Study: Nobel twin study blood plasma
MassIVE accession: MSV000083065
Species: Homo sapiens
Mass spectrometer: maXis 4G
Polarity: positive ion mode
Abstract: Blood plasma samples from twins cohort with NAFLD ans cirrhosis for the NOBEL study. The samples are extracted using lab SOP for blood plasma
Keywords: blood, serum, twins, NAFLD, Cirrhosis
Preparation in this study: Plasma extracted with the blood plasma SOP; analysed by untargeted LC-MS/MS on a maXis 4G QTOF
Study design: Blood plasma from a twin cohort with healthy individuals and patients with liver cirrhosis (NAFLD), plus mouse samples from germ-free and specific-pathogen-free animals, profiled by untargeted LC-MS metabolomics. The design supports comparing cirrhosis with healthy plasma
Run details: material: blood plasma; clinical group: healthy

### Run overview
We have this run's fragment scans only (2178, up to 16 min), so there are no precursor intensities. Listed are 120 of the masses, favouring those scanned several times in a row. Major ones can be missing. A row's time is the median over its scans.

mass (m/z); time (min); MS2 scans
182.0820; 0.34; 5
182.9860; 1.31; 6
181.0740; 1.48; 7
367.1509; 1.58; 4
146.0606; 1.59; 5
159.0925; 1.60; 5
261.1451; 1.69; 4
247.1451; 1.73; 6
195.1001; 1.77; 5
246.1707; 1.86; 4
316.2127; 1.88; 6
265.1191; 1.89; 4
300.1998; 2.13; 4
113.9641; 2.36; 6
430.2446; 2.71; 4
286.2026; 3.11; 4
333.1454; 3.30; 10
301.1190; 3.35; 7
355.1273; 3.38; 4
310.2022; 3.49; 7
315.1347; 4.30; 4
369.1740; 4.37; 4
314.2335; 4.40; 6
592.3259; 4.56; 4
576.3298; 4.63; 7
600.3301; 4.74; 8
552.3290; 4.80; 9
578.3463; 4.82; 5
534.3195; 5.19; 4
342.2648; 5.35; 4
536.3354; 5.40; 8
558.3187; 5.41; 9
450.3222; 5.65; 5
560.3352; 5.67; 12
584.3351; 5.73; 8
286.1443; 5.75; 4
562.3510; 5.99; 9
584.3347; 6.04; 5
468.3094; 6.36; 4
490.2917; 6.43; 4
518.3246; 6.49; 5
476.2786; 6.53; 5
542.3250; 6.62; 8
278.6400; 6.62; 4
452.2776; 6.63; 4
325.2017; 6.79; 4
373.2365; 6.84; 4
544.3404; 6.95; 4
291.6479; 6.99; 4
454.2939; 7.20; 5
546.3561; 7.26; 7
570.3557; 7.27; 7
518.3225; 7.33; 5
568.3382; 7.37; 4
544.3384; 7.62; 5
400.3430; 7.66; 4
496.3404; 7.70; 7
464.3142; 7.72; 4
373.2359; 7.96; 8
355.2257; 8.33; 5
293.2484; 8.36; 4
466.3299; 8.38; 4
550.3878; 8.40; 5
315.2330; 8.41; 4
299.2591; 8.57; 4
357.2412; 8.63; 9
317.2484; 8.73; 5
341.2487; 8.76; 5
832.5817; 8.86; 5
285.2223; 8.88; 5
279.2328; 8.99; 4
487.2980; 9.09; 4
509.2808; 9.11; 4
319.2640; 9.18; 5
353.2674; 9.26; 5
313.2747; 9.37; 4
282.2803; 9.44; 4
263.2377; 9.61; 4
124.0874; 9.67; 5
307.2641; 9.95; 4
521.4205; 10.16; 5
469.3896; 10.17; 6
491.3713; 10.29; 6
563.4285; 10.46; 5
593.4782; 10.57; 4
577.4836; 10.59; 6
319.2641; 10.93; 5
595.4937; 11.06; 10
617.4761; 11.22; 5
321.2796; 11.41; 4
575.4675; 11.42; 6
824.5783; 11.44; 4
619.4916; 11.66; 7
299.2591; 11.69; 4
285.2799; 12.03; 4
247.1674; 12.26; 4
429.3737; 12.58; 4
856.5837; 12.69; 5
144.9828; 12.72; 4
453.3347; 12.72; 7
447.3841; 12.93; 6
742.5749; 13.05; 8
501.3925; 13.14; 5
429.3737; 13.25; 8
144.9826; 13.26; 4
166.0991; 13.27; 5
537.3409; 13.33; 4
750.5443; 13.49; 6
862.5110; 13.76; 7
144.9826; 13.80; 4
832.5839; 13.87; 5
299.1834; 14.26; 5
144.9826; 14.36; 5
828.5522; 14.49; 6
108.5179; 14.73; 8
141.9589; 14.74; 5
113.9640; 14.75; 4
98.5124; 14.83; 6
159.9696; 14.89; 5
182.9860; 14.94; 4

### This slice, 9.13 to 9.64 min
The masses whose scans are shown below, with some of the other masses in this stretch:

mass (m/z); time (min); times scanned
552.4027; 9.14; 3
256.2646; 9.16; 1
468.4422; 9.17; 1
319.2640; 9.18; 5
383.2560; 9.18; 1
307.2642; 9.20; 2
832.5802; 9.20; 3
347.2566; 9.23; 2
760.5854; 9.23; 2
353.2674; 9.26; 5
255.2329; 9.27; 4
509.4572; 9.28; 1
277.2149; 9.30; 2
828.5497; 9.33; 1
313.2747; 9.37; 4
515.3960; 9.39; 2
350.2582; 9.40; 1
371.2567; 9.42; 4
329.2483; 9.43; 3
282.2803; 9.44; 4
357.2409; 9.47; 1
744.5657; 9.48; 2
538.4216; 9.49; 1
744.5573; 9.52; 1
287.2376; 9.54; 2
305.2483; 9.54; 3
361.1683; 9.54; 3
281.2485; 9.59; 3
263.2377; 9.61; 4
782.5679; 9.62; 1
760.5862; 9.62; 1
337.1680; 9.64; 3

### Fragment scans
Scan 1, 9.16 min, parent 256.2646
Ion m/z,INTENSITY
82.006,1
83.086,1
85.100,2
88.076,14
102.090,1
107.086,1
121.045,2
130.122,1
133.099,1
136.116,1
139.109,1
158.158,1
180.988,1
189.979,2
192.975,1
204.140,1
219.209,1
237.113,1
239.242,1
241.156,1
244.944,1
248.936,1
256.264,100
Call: C16H34NO+; most likely C16H33NO as [M+H]+. No structure assigned.
Possible structures for C16H33NO [M+H]+ (probability):
- 0.13 Palmitamide, CCCCCCCCCCCCCCCC(N)=O
- 0.87 something else
Peak assignments:
- m/z 83.086 C6H11+
- m/z 85.100 C6H13+
- m/z 88.076 C4H10NO+
- m/z 107.086 C8H11+
- m/z 130.122 C7H16NO+
- m/z 256.264 C16H34NO+ (precursor)

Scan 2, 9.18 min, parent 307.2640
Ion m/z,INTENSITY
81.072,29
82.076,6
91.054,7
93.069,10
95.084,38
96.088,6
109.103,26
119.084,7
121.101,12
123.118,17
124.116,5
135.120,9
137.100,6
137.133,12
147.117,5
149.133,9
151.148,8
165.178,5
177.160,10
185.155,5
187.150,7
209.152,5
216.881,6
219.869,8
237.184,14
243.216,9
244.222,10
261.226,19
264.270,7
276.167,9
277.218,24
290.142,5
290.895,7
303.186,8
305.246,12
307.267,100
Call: By mass alone: 149.133 C11H17+, 147.117 C11H15+, 137.133 C10H17+, 123.118 C9H15+, 91.054 C7H7+. Formula: undetermined. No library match.

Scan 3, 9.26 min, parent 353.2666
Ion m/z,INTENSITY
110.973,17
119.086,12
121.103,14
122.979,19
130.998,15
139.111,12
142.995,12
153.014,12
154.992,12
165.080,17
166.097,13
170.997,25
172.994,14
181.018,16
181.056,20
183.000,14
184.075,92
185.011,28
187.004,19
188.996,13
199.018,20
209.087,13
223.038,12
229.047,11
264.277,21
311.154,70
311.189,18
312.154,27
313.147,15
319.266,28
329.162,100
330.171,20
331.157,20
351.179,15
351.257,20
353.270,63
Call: By mass alone: 119.086 C9H11+. Formula: undetermined. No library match.

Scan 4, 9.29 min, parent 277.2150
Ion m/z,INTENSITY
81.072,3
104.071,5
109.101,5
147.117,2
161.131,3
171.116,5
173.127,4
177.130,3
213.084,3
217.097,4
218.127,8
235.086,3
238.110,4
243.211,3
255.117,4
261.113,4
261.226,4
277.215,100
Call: Composition C16H30NaO2+; not identified further. Another ion of the same compound would help confirm this.

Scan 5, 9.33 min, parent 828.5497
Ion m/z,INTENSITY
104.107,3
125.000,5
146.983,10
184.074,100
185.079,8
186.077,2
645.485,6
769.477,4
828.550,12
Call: Likely the lipid PC 40:9 (C48H78NO8P, [M+H]+).
Peak assignments:
- m/z 125.000 C2H6O4P+
- m/z 184.074 C5H15NO4P+
- m/z 828.550 C48H79NO8P+ (precursor)

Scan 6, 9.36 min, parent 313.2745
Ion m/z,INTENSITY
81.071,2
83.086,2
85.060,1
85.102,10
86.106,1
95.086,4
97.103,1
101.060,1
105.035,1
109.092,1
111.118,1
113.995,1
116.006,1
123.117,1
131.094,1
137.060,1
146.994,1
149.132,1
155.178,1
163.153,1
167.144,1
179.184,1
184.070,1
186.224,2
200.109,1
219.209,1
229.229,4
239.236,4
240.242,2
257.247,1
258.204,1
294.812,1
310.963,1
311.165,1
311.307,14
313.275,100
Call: Ion formula probably C19H37O3+.

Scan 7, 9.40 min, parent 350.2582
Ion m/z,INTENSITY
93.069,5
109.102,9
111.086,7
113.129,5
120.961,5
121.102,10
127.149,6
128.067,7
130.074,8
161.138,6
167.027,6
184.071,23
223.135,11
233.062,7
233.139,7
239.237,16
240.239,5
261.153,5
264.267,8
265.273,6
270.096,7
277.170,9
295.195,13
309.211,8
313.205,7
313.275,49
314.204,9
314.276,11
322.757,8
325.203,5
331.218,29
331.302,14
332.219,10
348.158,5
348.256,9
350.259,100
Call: By mass alone: 127.149 C9H19+, 121.102 C9H13+, 109.102 C8H13+. Formula: undetermined. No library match.

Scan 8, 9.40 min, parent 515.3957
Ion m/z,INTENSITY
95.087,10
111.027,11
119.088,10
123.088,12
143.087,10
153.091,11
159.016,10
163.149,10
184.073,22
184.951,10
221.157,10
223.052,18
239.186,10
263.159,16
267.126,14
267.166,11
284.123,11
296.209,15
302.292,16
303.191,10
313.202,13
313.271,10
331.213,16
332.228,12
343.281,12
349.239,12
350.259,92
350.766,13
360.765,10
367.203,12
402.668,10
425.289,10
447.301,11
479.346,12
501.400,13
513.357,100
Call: By mass alone: 163.149 C12H19+, 95.087 C7H11+. Formula: undetermined. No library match.

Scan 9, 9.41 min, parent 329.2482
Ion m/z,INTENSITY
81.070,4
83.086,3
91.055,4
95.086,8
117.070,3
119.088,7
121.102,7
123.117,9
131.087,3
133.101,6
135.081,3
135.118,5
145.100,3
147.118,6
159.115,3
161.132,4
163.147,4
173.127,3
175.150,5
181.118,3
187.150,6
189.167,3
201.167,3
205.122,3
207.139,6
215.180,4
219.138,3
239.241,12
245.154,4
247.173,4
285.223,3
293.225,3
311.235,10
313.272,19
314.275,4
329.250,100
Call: Composition C22H33O2+; not identified further.
Peak assignments:
- m/z 81.070 C6H9+
- m/z 83.086 C6H11+
- m/z 91.055 C7H7+
- m/z 95.086 C7H11+
- m/z 117.070 C9H9+
- m/z 121.102 C9H13+
- m/z 123.117 C9H15+
- m/z 133.101 C10H13+
- m/z 135.081 C9H11O+
- m/z 135.118 C10H15+
- m/z 147.118 C11H15+
- m/z 161.132 C12H17+
- m/z 163.147 C12H19+
- m/z 175.150 C13H19+
- m/z 205.122 C13H17O2+
- m/z 207.139 C13H19O2+
- m/z 215.180 C16H23+
- m/z 219.138 C14H19O2+
- m/z 245.154 C16H21O2+ loss of C6H12
- m/z 285.223 C20H29O+ loss of C2H4O
- m/z 293.225 C22H29+ loss of 2 H2O
- m/z 329.250 C22H33O2+ (precursor)

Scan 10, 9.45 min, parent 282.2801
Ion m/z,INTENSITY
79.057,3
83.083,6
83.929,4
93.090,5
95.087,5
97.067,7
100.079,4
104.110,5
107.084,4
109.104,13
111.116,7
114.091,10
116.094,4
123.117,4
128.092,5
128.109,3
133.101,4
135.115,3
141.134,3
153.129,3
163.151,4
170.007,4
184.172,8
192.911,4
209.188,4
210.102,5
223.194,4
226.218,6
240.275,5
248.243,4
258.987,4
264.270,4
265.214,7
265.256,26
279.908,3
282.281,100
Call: Composition C18H36NO+; not identified further.

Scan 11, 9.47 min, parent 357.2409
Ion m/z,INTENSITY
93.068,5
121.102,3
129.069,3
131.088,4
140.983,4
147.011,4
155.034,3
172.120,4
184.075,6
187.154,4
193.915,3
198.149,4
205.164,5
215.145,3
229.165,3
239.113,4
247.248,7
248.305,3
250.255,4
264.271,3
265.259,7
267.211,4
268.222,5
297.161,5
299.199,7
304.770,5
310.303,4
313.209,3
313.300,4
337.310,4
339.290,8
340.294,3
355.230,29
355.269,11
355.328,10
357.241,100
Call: Ion formula probably C21H34NaO3+. This scan alone may not settle the call.

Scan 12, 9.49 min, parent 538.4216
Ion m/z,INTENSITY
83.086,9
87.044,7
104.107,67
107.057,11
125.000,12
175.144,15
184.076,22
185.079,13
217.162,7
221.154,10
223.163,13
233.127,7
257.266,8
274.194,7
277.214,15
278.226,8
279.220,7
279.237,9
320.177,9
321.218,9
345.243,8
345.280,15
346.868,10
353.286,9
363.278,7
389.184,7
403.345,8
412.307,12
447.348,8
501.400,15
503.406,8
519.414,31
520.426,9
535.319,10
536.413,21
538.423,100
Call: Composition C28H61NO6P+; not identified further. This scan alone may not settle the call.

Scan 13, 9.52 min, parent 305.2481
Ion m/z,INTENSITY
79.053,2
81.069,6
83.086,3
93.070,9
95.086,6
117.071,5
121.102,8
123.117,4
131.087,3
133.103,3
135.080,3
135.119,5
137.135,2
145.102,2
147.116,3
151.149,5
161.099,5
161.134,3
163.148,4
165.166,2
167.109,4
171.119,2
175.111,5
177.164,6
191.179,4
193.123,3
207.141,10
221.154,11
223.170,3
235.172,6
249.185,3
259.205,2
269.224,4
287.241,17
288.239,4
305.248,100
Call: C20H33O2+; most likely C20H32O2 as [M+H]+. No structure assigned. Likely class: Fatty Acyls.
Peak assignments:
- m/z 81.069 C6H9+
- m/z 83.086 C6H11+
- m/z 93.070 C7H9+
- m/z 95.086 C7H11+
- m/z 117.071 C9H9+
- m/z 121.102 C9H13+
- m/z 123.117 C9H15+
- m/z 135.080 C9H11O+
- m/z 145.102 C11H13+
- m/z 151.149 C11H19+
- m/z 161.134 C12H17+
- m/z 163.148 C12H19+
- m/z 175.111 C12H15O+
- m/z 177.164 C13H21+
- m/z 191.179 C14H23+
- m/z 193.123 C12H17O2+
- m/z 221.154 C14H21O2+ loss of C6H12
- m/z 223.170 C14H23O2+ loss of C6H10
- m/z 235.172 C15H23O2+ loss of C5H10
- m/z 249.185 C16H25O2+ loss of C4H8
- m/z 259.205 C18H27O+ loss of C2H6O
- m/z 305.248 C20H33O2+ (precursor)

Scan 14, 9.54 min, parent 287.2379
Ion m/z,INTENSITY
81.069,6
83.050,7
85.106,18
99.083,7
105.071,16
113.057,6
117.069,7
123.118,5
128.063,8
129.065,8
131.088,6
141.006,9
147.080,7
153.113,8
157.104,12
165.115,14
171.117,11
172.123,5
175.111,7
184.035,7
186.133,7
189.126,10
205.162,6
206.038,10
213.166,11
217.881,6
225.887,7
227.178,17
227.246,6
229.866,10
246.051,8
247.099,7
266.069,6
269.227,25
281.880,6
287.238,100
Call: Composition C20H31O+; not identified further.

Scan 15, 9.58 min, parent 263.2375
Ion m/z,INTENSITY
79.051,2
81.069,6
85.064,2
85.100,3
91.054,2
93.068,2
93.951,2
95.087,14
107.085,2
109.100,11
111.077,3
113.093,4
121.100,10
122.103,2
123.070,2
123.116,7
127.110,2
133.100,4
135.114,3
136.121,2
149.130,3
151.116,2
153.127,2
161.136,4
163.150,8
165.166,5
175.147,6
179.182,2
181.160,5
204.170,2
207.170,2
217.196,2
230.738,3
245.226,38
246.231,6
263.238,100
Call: Composition C18H31O+; not identified further. This scan alone may not settle the call.

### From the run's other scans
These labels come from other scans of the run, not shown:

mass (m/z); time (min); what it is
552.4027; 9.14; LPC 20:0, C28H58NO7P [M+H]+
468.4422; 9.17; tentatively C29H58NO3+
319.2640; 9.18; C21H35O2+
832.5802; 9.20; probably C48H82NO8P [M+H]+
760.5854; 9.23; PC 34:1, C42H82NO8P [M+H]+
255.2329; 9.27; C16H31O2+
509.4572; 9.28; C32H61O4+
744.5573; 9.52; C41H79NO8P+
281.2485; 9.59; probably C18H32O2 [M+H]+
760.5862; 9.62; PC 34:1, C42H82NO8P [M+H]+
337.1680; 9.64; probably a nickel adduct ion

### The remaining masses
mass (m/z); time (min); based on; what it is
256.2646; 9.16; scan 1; probably C16H33NO [M+H]+
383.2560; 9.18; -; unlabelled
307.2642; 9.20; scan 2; unlabelled
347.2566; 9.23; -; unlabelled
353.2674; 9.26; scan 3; unlabelled
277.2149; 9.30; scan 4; probably C16H30NaO2+
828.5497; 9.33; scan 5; likely PC 40:9, C48H78NO8P [M+H]+
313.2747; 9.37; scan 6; tentatively C19H37O3+
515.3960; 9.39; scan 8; unlabelled
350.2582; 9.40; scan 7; unlabelled
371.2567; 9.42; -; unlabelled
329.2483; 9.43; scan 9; C22H33O2+
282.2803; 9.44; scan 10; probably C18H36NO+
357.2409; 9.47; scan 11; tentatively C21H34NaO3+
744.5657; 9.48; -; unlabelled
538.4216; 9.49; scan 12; probably C28H61NO6P+
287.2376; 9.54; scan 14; probably C20H31O+
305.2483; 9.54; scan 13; probably C20H32O2 [M+H]+
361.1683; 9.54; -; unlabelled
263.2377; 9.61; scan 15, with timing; probably [M+H-H2O]+ of the molecule that gives 281.2485 (C18H32O2)
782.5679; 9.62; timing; probably [M+Na]+ of the molecule that gives 760.5862 (PC 34:1)

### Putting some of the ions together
- At 9.59 min, 2 masses probably come from one molecule, C18H32O2: 281.2485 [M+H]+ and 263.2377 [M+H-H2O]+.
- At 9.62 min, 2 masses probably come from one molecule, PC 34:1 (C42H82NO8P): 760.5862 [M+H]+ and 782.5679 [M+Na]+.